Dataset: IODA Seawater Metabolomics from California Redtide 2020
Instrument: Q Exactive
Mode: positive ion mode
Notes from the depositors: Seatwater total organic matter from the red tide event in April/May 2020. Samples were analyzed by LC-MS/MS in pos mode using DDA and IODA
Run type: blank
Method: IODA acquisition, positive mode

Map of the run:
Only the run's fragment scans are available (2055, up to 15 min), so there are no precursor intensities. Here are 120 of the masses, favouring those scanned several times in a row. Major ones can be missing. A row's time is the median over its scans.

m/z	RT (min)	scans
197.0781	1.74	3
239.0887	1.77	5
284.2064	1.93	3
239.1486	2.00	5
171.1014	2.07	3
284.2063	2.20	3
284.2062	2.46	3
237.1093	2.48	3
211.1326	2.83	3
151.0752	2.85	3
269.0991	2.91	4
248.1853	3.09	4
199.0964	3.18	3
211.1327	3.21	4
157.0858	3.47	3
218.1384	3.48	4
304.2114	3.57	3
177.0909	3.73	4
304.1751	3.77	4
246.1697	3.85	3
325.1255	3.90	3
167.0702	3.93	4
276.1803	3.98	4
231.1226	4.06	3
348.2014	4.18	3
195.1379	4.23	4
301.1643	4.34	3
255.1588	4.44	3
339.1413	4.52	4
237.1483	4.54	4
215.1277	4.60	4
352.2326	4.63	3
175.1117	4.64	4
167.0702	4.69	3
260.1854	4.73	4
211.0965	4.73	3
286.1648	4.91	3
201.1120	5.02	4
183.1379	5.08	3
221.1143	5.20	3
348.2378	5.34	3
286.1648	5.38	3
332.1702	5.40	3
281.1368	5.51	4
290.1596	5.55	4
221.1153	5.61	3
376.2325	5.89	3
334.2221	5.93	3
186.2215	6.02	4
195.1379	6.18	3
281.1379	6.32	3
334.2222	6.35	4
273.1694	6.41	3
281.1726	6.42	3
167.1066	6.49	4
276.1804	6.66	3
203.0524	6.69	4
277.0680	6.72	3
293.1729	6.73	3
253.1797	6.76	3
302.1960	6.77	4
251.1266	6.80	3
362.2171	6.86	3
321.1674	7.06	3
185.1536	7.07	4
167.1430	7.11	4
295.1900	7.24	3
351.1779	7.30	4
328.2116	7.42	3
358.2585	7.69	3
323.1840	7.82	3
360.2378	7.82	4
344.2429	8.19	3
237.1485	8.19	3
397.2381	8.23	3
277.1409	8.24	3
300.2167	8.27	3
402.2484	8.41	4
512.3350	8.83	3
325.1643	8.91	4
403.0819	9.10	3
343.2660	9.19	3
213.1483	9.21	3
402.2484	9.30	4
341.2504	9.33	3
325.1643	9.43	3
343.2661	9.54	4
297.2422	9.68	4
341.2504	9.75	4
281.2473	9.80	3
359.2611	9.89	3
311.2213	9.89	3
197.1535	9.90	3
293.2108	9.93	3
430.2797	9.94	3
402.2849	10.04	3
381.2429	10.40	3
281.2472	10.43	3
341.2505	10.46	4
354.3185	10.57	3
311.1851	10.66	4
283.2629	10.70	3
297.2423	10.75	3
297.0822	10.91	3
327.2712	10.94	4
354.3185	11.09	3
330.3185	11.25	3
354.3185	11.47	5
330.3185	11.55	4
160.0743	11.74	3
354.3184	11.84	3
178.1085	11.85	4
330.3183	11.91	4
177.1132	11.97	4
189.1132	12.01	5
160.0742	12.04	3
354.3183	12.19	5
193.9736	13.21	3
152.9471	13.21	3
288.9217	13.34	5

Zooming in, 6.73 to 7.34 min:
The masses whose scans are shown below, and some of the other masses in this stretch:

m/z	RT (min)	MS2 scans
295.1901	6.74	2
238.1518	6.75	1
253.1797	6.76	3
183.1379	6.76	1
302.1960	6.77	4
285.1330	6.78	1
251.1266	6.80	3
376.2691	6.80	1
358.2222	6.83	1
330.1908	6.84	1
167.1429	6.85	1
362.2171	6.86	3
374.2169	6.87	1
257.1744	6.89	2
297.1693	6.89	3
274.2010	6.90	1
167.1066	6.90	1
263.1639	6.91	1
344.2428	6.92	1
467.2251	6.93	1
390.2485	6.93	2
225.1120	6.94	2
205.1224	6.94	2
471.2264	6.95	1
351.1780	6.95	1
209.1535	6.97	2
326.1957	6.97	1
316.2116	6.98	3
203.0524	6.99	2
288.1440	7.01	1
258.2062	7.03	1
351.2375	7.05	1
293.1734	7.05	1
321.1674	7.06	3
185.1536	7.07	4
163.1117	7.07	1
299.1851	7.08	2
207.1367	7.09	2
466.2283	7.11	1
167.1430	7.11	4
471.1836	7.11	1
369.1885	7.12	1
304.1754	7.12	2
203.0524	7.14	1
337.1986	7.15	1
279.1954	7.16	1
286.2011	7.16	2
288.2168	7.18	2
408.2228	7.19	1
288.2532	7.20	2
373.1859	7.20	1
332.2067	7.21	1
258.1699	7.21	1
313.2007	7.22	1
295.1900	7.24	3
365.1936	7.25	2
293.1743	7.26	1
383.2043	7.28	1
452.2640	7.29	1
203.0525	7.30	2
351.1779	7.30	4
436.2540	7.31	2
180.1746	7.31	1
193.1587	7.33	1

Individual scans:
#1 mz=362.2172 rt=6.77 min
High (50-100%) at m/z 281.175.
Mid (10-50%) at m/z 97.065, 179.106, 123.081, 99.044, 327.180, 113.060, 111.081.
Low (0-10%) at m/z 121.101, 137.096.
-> Likely formula C17H28O7 ([M+NH4]+, ion C17H32NO7+). Estimated probability 0.99.
Peak assignments:
  m/z 327.180 C17H27O6+ (H2O + NH3 lost)
  m/z 281.175 C16H25O4+
  m/z 179.106 C11H15O2+
  m/z 113.060 C6H9O2+
  m/z 111.081 C7H11O+
  m/z 99.044 C5H7O2+
  m/z 97.065 C6H9O+

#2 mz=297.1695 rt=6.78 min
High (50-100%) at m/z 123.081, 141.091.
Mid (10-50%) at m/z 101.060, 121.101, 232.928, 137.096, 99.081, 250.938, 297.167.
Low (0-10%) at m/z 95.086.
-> Likely formula C16H24O5 ([M+H]+, ion C16H25O5+). Estimated probability 0.83.
Structure candidates for C16H24O5 [M+H]+, most likely first:
  CCC1CC2CC(=O)OC3OC4(C)CCC(C1C)C23OO4 0.06
  Ovalicine subst., COC1C(=O)CCC2(CO2)C1(O)C1(C)OC1CC=C(C)C 0.06
  CC1CCC2C(C)C(=O)OC3(C)OC4(C)CCC1C23OO4 0.05
  none of these 0.83
Peak assignments:
  m/z 297.167 precursor
  m/z 141.091 C8H13O2+ (C8H12O3 lost)
  m/z 101.060 C5H9O2+ (C11H16O3 lost)
  m/z 99.081 C6H11O+ (C10H14O4 lost)
  m/z 95.086 C7H11+

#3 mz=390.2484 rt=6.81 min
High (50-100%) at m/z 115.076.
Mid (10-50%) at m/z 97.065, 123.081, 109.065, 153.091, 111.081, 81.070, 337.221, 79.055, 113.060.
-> Likely formula C19H32O7 ([M+NH4]+, ion C19H36NO7+). Estimated probability 0.76.
Peak assignments:
  m/z 153.091 C9H13O2+
  m/z 115.076 C6H11O2+
  m/z 113.060 C6H9O2+
  m/z 111.081 C7H11O+
  m/z 109.065 C7H9O+
  m/z 97.065 C6H9O+
  m/z 81.070 C6H9+
  m/z 79.055 C6H7+

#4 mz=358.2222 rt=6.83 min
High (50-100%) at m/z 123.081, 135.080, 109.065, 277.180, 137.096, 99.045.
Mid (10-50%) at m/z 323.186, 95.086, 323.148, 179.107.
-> Likely formula C18H28O6 ([M+NH4]+, ion C18H32NO6+). Estimated probability 0.96.
Peak assignments:
  m/z 323.186 C18H27O5+ (H2O + NH3 lost)
  m/z 277.180 C17H25O3+
  m/z 179.107 C11H15O2+ (C7H17NO4 lost)
  m/z 109.065 C7H9O+
  m/z 99.045 C5H7O2+
  m/z 95.086 C7H11+

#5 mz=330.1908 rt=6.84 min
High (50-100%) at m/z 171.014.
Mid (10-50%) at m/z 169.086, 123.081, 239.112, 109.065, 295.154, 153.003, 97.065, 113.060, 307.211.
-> Likely formula C16H24O6 ([M+NH4]+, ion C16H28NO6+). Estimated probability 0.99.
Peak assignments:
  m/z 295.154 C16H23O5+ (H2O + NH3 lost)
  m/z 169.086 C9H13O3+ (C7H15NO3 lost)
  m/z 113.060 C6H9O2+
  m/z 109.065 C7H9O+
  m/z 97.065 C6H9O+

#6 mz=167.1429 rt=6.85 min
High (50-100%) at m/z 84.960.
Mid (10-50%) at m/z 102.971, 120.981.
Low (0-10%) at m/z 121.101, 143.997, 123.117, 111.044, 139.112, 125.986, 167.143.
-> The ion is C11H19O+. Much of the strong signal is not assigned to this ion.

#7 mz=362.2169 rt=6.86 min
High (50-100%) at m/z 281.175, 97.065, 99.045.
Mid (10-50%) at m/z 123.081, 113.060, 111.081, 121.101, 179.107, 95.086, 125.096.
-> Likely formula C17H28O7 ([M+NH4]+, ion C17H32NO7+). Estimated probability 0.80.
Peak assignments:
  m/z 281.175 C16H25O4+
  m/z 179.107 C11H15O2+
  m/z 125.096 C8H13O+
  m/z 113.060 C6H9O2+
  m/z 111.081 C7H11O+
  m/z 99.045 C5H7O2+
  m/z 97.065 C6H9O+
  m/z 95.086 C7H11+

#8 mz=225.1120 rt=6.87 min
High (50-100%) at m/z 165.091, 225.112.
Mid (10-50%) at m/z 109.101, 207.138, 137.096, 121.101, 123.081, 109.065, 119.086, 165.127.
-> Likely formula C12H16O4 ([M+H]+, ion C12H17O4+). Estimated probability 0.83.
Peak assignments:
  m/z 225.112 precursor
  m/z 165.091 C10H13O2+ (C2H4O2 lost)
  m/z 119.086 C9H11+ (C3H6O4 lost)
  m/z 109.101 C8H13+ (C4H4O4 lost)
  m/z 109.065 C7H9O+ (C5H8O3 lost)

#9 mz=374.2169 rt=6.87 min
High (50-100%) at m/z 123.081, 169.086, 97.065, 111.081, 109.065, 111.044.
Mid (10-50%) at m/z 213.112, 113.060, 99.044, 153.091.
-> Likely formula C18H28O7 ([M+NH4]+, ion C18H32NO7+). Estimated probability 0.97.
Peak assignments:
  m/z 213.112 C11H17O4+ (C7H15NO3 lost)
  m/z 169.086 C9H13O3+
  m/z 153.091 C9H13O2+
  m/z 113.060 C6H9O2+
  m/z 111.081 C7H11O+
  m/z 111.044 C6H7O2+
  m/z 109.065 C7H9O+
  m/z 99.044 C5H7O2+
  m/z 97.065 C6H9O+

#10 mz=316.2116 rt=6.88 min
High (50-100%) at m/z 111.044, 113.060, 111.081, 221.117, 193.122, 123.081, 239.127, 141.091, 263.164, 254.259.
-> Likely formula C16H26O5 ([M+NH4]+, ion C16H30NO5+). Estimated probability 0.89.
Peak assignments:
  m/z 263.164 C16H23O3+ (2 H2O + NH3 lost)
  m/z 221.117 C13H17O3+
  m/z 141.091 C8H13O2+ (C8H17NO3 lost)
  m/z 113.060 C6H9O2+
  m/z 111.081 C7H11O+
  m/z 111.044 C6H7O2+

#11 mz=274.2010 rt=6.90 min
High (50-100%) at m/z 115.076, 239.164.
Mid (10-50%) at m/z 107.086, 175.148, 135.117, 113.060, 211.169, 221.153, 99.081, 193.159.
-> The ion is C14H28NO4+. Estimated probability 0.99.
Peak assignments:
  m/z 239.164 C14H23O3+ (H2O + NH3 lost)
  m/z 221.153 C14H21O2+ (2 H2O + NH3 lost)
  m/z 211.169 C13H23O2+ (CH5NO2 lost)
  m/z 193.159 C13H21O+
  m/z 175.148 C13H19+
  m/z 135.117 C10H15+
  m/z 115.076 C6H11O2+ (C8H17NO2 lost)
  m/z 113.060 C6H9O2+ (C8H19NO2 lost)
  m/z 107.086 C8H11+
  m/z 99.081 C6H11O+ (C8H17NO3 lost)

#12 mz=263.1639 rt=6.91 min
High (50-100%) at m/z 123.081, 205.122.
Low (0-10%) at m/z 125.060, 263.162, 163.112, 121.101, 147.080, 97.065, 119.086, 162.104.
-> The ion is C16H23O3+. This ion alone may not settle the call. Estimated probability 0.91.
Peak assignments:
  m/z 263.162 precursor
  m/z 205.122 C13H17O2+ (C3H6O lost)
  m/z 163.112 C11H15O+ (C5H8O2 lost)
  m/z 125.060 C7H9O2+ (C9H14O lost)

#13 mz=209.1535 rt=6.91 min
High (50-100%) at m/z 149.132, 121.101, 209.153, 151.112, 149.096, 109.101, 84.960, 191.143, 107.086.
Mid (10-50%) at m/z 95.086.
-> The ion is C13H21O2+. Estimated probability 1.00.
Peak assignments:
  m/z 209.153 precursor
  m/z 191.143 C13H19O+ (H2O lost)
  m/z 151.112 C10H15O+ (C3H6O lost)
  m/z 149.132 C11H17+ (C2H4O2 lost)
  m/z 149.096 C10H13O+ (C3H8O lost)
  m/z 109.101 C8H13+ (C5H8O2 lost)
  m/z 107.086 C8H11+ (C5H10O2 lost)
  m/z 95.086 C7H11+ (C6H10O2 lost)

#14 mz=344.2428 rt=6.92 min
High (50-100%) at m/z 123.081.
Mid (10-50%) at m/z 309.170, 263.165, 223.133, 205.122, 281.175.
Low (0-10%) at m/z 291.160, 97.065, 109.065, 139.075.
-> The ion is C18H34NO5+. Estimated probability 0.99.
Peak assignments:
  m/z 281.175 C16H25O4+
  m/z 263.165 C16H23O3+
  m/z 139.075 C8H11O2+
  m/z 109.065 C7H9O+
  m/z 97.065 C6H9O+

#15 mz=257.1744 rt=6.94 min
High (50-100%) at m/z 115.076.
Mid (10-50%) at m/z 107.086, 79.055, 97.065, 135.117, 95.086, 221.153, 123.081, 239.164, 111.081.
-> The ion is C14H25O4+. Estimated probability 1.00.
Peak assignments:
  m/z 239.164 C14H23O3+ (H2O lost)
  m/z 135.117 C10H15+ (C4H10O4 lost)
  m/z 115.076 C6H11O2+ (C8H14O2 lost)
  m/z 111.081 C7H11O+ (C7H14O3 lost)
  m/z 107.086 C8H11+ (C6H14O4 lost)
  m/z 97.065 C6H9O+ (C8H16O3 lost)
  m/z 95.086 C7H11+ (C7H14O4 lost)
  m/z 79.055 C6H7+ (C8H18O4 lost)

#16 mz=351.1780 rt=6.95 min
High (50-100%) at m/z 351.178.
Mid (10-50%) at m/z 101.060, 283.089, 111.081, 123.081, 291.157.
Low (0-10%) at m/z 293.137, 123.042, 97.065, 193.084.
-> Ion formula probably C17H28NaO6+. Estimated probability 0.64.
Peak assignments:
  m/z 351.178 precursor
  m/z 293.137 C14H22NaO5+ (C3H6O lost)
  m/z 291.157 C15H24NaO4+ (C2H4O2 lost)
  m/z 193.084 C9H14NaO3+ (C8H14O3 lost)
  m/z 123.042 C5H8NaO2+
  m/z 111.081 C7H11O+
  m/z 101.060 C5H9O2+
  m/z 97.065 C6H9O+

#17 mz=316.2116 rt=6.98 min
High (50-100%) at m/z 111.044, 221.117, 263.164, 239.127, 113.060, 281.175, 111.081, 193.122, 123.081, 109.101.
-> Likely formula C16H26O5 ([M+NH4]+, ion C16H30NO5+). Estimated probability 0.89.
Peak assignments:
  m/z 281.175 C16H25O4+ (H2O + NH3 lost)
  m/z 263.164 C16H23O3+ (2 H2O + NH3 lost)
  m/z 221.117 C13H17O3+
  m/z 113.060 C6H9O2+
  m/z 111.081 C7H11O+
  m/z 111.044 C6H7O2+
  m/z 109.101 C8H13+

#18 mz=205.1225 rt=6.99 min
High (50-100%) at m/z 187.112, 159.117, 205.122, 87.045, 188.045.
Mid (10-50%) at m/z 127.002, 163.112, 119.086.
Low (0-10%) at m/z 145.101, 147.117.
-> The ion is C13H17O2+. Estimated probability 0.98.
Peak assignments:
  m/z 205.122 precursor
  m/z 187.112 C13H15O+ (H2O lost)
  m/z 163.112 C11H15O+ (C2H2O lost)
  m/z 159.117 C12H15+ (CH2O2 lost)
  m/z 147.117 C11H15+ (C2H2O2 lost)
  m/z 145.101 C11H13+ (C2H4O2 lost)
  m/z 119.086 C9H11+ (C4H6O2 lost)
  m/z 87.045 C4H7O2+ (C9H10 lost)

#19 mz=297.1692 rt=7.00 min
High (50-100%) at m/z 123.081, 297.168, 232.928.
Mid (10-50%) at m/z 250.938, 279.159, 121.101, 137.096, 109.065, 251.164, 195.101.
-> Neutral losses: H2O to 279.159, CH2O2 to 251.164. By mass alone: 109.065 C7H9O+.

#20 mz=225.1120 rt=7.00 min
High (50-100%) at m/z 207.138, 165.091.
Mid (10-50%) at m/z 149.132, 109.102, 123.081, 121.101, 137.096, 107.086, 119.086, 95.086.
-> The ion is C12H17O4+. Estimated probability 1.00.
Peak assignments:
  m/z 165.091 C10H13O2+ (C2H4O2 lost)
  m/z 119.086 C9H11+ (C3H6O4 lost)
  m/z 109.102 C8H13+ (C4H4O4 lost)
  m/z 107.086 C8H11+ (C4H6O4 lost)
  m/z 95.086 C7H11+ (C5H6O4 lost)

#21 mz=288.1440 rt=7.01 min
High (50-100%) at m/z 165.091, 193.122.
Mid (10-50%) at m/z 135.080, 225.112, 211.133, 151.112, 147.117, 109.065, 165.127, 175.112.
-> The ion is C13H22NO6+. Estimated probability 0.99.
Peak assignments:
  m/z 225.112 C12H17O4+ (CH5NO2 lost)
  m/z 211.133 C12H19O3+ (CH3NO3 lost)
  m/z 193.122 C12H17O2+ (CH5NO4 lost)
  m/z 175.112 C12H15O+
  m/z 165.127 C11H17O+ (C2H5NO5 lost)
  m/z 165.091 C10H13O2+ (C3H9NO4 lost)
  m/z 151.112 C10H15O+ (C3H7NO5 lost)
  m/z 147.117 C11H15+ (C2H7NO6 lost)
  m/z 109.065 C7H9O+ (C6H13NO5 lost)

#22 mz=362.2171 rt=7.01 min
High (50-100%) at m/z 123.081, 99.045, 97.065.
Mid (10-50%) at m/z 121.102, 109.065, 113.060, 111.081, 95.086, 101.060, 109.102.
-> Likely formula C17H28O7 ([M+NH4]+, ion C17H32NO7+). Estimated probability 0.83.
Peak assignments:
  m/z 113.060 C6H9O2+
  m/z 111.081 C7H11O+
  m/z 109.102 C8H13+
  m/z 109.065 C7H9O+
  m/z 101.060 C5H9O2+
  m/z 99.045 C5H7O2+
  m/z 97.065 C6H9O+
  m/z 95.086 C7H11+

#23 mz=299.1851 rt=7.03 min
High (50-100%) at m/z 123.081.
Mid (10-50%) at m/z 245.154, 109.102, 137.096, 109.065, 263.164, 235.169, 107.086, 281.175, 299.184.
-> The ion is C16H27O5+. Estimated probability 0.99.
Peak assignments:
  m/z 299.184 precursor
  m/z 281.175 C16H25O4+ (H2O lost)
  m/z 245.154 C16H21O2+ (3 H2O lost)
  m/z 235.169 C15H23O2+ (CH2O2 + H2O lost)
  m/z 109.102 C8H13+ (C8H14O5 lost)
  m/z 109.065 C7H9O+ (C9H18O4 lost)
  m/z 107.086 C8H11+ (C8H16O5 lost)

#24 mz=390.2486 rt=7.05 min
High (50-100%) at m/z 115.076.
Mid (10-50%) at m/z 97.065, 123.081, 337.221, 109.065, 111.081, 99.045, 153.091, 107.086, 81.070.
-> Ion formula probably C19H36NO7+. Estimated probability 0.81.
Structure candidates for C19H32O7 [M+NH4]+, most likely first:
  CCOC(=O)C=C(C)CC1OCC(CC2OC2C(C)C(C)O)C(O)C1O 0.10
  C=C(CC1OCC(CC2OC2C(C)C(C)O)C(O)C1O)C(C)C(=O)OC 0.03
  none of these 0.87
Peak assignments:
  m/z 153.091 C9H13O2+
  m/z 115.076 C6H11O2+
  m/z 111.081 C7H11O+
  m/z 109.065 C7H9O+
  m/z 107.086 C8H11+
  m/z 99.045 C5H7O2+
  m/z 97.065 C6H9O+
  m/z 81.070 C6H9+

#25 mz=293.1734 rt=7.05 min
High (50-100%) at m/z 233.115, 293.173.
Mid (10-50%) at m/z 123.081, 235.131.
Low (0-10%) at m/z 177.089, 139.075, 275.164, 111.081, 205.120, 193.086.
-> Ion formula probably C15H26NaO4+. Estimated probability 0.65.
Peak assignments:
  m/z 293.173 precursor
  m/z 275.164 C15H24NaO3+ (H2O lost)
  m/z 235.131 C12H20NaO3+ (C3H6O lost)
  m/z 233.115 C12H18NaO3+ (C3H8O lost)
  m/z 205.120 C11H18NaO2+ (C4H8O2 lost)
  m/z 177.089 C9H14NaO2+ (C6H12O2 lost)
  m/z 139.075 C8H11O2+ (C7H15NaO2 lost)
  m/z 111.081 C7H11O+ (C8H15NaO3 lost)

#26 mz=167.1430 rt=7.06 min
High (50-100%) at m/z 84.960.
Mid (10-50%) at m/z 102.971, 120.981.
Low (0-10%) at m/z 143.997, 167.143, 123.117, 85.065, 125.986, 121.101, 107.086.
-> The ion is C11H19O+. Much of the strong signal is not assigned to this ion.

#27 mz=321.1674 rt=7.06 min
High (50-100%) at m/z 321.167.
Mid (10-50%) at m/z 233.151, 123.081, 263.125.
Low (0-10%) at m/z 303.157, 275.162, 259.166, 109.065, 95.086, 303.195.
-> Likely formula C16H26O5 ([M+Na]+, ion C16H26NaO5+). Estimated probability 0.89.
Peak assignments:
  m/z 321.167 precursor
  m/z 303.157 C16H24NaO4+ (H2O lost)
  m/z 275.162 C15H24NaO3+ (CH2O2 lost)
  m/z 263.125 C13H20NaO4+ (C3H6O lost)
  m/z 233.151 C13H22NaO2+ (C3H4O3 lost)
  m/z 109.065 C7H9O+
  m/z 95.086 C7H11+

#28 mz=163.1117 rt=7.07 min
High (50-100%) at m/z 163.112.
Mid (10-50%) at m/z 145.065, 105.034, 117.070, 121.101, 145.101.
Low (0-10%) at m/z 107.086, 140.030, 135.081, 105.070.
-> The ion is C11H15O+. Estimated probability 1.00.
Peak assignments:
  m/z 163.112 precursor
  m/z 145.101 C11H13+ (H2O lost)
  m/z 117.070 C9H9+ (C2H6O lost)
  m/z 107.086 C8H11+ (C3H4O lost)
  m/z 105.070 C8H9+ (C3H6O lost)
  m/z 105.034 C7H5O+ (C4H10 lost)

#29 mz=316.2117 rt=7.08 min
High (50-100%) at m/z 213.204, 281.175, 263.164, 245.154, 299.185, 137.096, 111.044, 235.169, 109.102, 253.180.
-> The ion is C16H30NO5+. Estimated probability 1.00.
Peak assignments:
  m/z 299.185 C16H27O5+ (NH3 lost)
  m/z 281.175 C16H25O4+ (H2O + NH3 lost)
  m/z 263.164 C16H23O3+ (2 H2O + NH3 lost)
  m/z 253.180 C15H25O3+ (CH5NO2 lost)
  m/z 245.154 C16H21O2+
  m/z 235.169 C15H23O2+
  m/z 111.044 C6H7O2+
  m/z 109.102 C8H13+

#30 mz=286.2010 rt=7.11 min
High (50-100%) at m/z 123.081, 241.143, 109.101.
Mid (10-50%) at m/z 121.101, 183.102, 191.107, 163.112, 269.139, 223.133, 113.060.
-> Likely formula C15H24O4 ([M+NH4]+, ion C15H28NO4+). Estimated probability 0.97.
Peak assignments:
  m/z 241.143 C13H21O4+ (C2H7N lost)
  m/z 223.133 C13H19O3+
  m/z 191.107 C12H15O2+
  m/z 183.102 C10H15O3+ (C5H13NO lost)
  m/z 113.060 C6H9O2+ (C9H19NO2 lost)
  m/z 109.101 C8H13+ (C7H15NO4 lost)

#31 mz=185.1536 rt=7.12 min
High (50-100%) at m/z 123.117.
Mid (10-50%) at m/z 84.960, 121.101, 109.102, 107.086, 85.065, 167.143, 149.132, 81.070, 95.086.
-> Likely formula C11H20O2 ([M+H]+, ion C11H21O2+). Estimated probability 0.93.
Structure candidates for C11H20O2 [M+H]+, most likely first:
  undecane-2,9-dione, CCC(=O)CCCCCCC(C)=O 0.10
  CCC(=O)C1(C)CC(O)CC1(C)C 0.04
  none of these 0.86
Peak assignments:
  m/z 167.143 C11H19O+ (H2O lost)
  m/z 149.132 C11H17+ (2 H2O lost)
  m/z 123.117 C9H15+ (C2H6O2 lost)
  m/z 109.102 C8H13+ (C3H8O2 lost)
  m/z 107.086 C8H11+
  m/z 95.086 C7H11+ (C4H10O2 lost)
  m/z 85.065 C5H9O+ (C6H12O lost)
  m/z 81.070 C6H9+ (C5H12O2 lost)

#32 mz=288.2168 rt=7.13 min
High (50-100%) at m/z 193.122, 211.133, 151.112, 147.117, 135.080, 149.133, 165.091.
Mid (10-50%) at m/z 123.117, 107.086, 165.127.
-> Likely formula C15H26O4 ([M+NH4]+, ion C15H30NO4+). Estimated probability 0.94.
Peak assignments:
  m/z 211.133 C12H19O3+
  m/z 193.122 C12H17O2+
  m/z 151.112 C10H15O+
  m/z 149.133 C11H17+
  m/z 147.117 C11H15+
  m/z 123.117 C9H15+ (C6H15NO4 lost)
  m/z 107.086 C8H11+

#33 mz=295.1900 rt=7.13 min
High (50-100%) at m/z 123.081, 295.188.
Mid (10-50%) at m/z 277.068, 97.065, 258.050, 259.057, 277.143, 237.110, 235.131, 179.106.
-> Ion formula probably C17H27O4+. This scan alone may not settle the call. Estimated probability 0.75.
Peak assignments:
  m/z 295.188 precursor
  m/z 179.106 C11H15O2+ (C6H12O2 lost)
  m/z 97.065 C6H9O+ (C11H18O3 lost)

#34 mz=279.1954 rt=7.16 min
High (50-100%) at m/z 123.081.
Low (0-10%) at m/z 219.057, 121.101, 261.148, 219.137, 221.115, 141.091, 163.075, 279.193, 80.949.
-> Level 4: C17H27O3+.

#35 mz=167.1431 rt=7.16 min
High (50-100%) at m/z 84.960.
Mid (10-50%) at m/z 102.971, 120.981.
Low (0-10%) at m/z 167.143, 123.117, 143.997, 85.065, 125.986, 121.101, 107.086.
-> Appears at about the same time as scan 31, and together they fit one molecule, C11H20O2, as [M+H]+ there and [M+H-H2O]+ here. That would make the ion C11H19O+.

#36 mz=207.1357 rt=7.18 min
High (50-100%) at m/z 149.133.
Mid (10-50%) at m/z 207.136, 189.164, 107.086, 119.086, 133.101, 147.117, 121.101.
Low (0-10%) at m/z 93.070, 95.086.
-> Likely formula C11H20O2 ([M+Na]+, ion C11H20NaO2+). This ion alone may not settle the call. Estimated probability 0.84.
Peak assignments:
  m/z 207.136 precursor
  m/z 149.133 C11H17+
  m/z 147.117 C11H15+
  m/z 119.086 C9H11+
  m/z 107.086 C8H11+
  m/z 95.086 C7H11+ (C4H9NaO2 lost)
  m/z 93.070 C7H9+

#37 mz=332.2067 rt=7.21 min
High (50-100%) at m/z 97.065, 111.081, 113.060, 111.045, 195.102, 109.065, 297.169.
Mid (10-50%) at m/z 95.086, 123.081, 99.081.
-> Ion formula probably C16H30NO6+. Estimated probability 0.54.
Peak assignments:
  m/z 297.169 C16H25O5+ (H2O + NH3 lost)
  m/z 113.060 C6H9O2+
  m/z 111.081 C7H11O+
  m/z 111.045 C6H7O2+
  m/z 109.065 C7H9O+
  m/z 99.081 C6H11O+
  m/z 97.065 C6H9O+
  m/z 95.086 C7H11+

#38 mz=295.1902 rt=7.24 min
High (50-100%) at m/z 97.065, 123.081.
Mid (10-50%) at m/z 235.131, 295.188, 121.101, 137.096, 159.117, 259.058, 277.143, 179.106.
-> Likely formula C17H26O4 ([M+H]+, ion C17H27O4+). This scan alone may not settle the call. Estimated probability 0.74.
Peak assignments:
  m/z 295.188 precursor
  m/z 179.106 C11H15O2+ (C6H12O2 lost)
  m/z 159.117 C12H15+ (C5H12O4 lost)
  m/z 97.065 C6H9O+ (C11H18O3 lost)

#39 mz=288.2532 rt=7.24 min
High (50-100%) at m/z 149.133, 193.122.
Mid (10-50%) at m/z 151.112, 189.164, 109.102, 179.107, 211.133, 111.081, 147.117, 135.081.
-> Unassigned.

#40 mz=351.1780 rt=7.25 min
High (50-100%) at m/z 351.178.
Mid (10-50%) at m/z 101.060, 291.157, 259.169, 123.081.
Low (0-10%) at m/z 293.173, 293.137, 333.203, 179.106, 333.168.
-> Ion formula probably C17H28NaO6+. Estimated probability 0.64.
Peak assignments:
  m/z 351.178 precursor
  m/z 333.168 C17H26NaO5+ (H2O lost)
  m/z 293.173 C15H26NaO4+ (C2H2O2 lost)
  m/z 293.137 C14H22NaO5+ (C3H6O lost)
  m/z 291.157 C15H24NaO4+ (C2H4O2 lost)
  m/z 259.169 C17H23O2+
  m/z 179.106 C9H16NaO2+ (C8H12O4 lost)
  m/z 101.060 C5H9O2+

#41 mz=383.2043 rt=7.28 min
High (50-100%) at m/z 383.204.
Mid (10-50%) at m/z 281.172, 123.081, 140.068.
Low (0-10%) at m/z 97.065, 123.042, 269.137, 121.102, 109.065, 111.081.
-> By mass alone: 111.081 C7H11O+, 109.065 C7H9O+, 97.065 C6H9O+.

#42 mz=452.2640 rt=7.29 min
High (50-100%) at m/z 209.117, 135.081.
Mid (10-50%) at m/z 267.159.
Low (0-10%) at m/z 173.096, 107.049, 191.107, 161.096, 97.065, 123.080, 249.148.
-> Tentatively CC(O)COCC(O)COc1ccc(C(C)(C)c2ccc(OCC(O)CO)cc2)cc1 or a related isomer (C24H34O7, [M+NH4]+). Estimated probability 0.51.
Structure candidates for C24H34O7 [M+NH4]+, most likely first:
  CC(O)COCC(O)COc1ccc(C(C)(C)c2ccc(OCC(O)CO)cc2)cc1 0.22
  CC(C)(c1ccc(OCC(O)CO)cc1)c1ccc(OCC(O)COCCCO)cc1 (in silico) 0.07
  none of these 0.71
Peak assignments:
  m/z 267.159 C15H23O4+ (C9H15NO3 lost)
  m/z 209.117 C12H17O3+
  m/z 173.096 C12H13O+

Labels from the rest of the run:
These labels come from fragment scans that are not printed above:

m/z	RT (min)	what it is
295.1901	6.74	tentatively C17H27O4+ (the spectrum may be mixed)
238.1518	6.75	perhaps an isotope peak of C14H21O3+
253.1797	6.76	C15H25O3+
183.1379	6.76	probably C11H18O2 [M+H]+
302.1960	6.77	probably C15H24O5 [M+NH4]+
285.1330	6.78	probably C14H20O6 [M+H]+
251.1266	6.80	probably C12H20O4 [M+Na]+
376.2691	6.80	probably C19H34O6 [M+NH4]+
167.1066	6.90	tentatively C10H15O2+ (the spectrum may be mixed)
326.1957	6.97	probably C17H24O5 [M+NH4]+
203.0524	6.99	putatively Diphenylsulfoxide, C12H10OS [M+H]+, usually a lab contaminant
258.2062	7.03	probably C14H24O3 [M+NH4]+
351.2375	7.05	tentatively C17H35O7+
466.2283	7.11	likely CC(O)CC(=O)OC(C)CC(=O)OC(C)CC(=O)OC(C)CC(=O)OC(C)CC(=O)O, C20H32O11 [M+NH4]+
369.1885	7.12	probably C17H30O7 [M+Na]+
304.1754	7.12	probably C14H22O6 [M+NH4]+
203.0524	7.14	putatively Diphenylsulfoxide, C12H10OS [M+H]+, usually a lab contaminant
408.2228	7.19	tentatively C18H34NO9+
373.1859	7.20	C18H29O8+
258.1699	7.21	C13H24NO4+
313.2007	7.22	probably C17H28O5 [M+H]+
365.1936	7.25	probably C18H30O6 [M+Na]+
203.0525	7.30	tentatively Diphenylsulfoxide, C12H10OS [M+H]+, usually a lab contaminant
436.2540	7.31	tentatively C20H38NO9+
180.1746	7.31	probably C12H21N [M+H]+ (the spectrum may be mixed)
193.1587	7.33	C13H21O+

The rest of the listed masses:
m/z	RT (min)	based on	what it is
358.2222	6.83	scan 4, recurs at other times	probably C18H28O6 [M+NH4]+ (perhaps background, or a peak's tail)
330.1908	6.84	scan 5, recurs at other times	probably C16H24O6 [M+NH4]+ (perhaps background, or a peak's tail)
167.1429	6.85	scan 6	probably C11H19O+ (the spectrum may be mixed)
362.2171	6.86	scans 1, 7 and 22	probably C17H28O7 [M+NH4]+
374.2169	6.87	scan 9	probably C18H28O7 [M+NH4]+
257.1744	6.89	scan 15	C14H25O4+
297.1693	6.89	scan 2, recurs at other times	probably C16H24O5 [M+H]+ (perhaps background, or a peak's tail)
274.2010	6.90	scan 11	C14H28NO4+
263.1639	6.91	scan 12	probably C16H23O3+
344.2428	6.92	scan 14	C18H34NO5+
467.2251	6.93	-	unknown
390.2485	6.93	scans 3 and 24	probably C19H32O7 [M+NH4]+
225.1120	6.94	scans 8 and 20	probably C12H16O4 [M+H]+
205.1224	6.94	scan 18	C13H17O2+
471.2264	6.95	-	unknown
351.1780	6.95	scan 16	tentatively C17H28NaO6+
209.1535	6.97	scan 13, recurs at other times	C13H21O2+ (perhaps background, or a peak's tail)
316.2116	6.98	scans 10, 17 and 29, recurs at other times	probably C16H26O5 [M+NH4]+ (perhaps background, or a peak's tail)
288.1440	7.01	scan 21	C13H22NO6+
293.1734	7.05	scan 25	tentatively C15H26NaO4+
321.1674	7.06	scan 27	probably C16H26O5 [M+Na]+
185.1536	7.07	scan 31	probably C11H20O2 [M+H]+
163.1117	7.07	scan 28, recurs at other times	C11H15O+ (perhaps background, or a peak's tail)
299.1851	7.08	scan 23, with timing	probably [M+H]+ of the molecule that gives 321.1674 (C16H26O5)
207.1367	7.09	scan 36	probably C11H20O2 [M+Na]+
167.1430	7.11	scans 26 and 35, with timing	probably [M+H-H2O]+ of the molecule that gives 185.1536 (C11H20O2)
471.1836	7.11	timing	probably [M+Na]+ of the molecule that gives 466.2283 (C20H32O11)
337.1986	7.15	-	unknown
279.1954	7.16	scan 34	C17H27O3+
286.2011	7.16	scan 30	probably C15H24O4 [M+NH4]+
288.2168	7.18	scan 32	probably C15H26O4 [M+NH4]+
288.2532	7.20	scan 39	unknown
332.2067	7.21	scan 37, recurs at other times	tentatively C16H30NO6+ (perhaps background, or a peak's tail)
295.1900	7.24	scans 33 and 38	probably C17H26O4 [M+H]+
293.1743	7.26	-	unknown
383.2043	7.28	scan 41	unknown
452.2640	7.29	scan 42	tentatively CC(O)COCC(O)COc1ccc(C(C)(C)c2ccc(OCC(O)CO)cc2)cc1 or an isomer, C24H34O7 [M+NH4]+, usually a lab contaminant
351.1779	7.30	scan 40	tentatively C17H28NaO6+

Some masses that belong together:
- At 7.06 min, 2 masses probably come from one molecule, C16H26O5: 321.1674 [M+Na]+ and 299.1851 [M+H]+.
- At 7.07 min, 2 masses probably come from one molecule, C11H20O2: 185.1536 [M+H]+ and 167.1430 [M+H-H2O]+.
- At 7.11 min, 2 masses probably come from one molecule, likely CC(O)CC(=O)OC(C)CC(=O)OC(C)CC(=O)OC(C)CC(=O)OC(C)CC(=O)O (C20H32O11): 466.2283 [M+NH4]+ and 471.1836 [M+Na]+.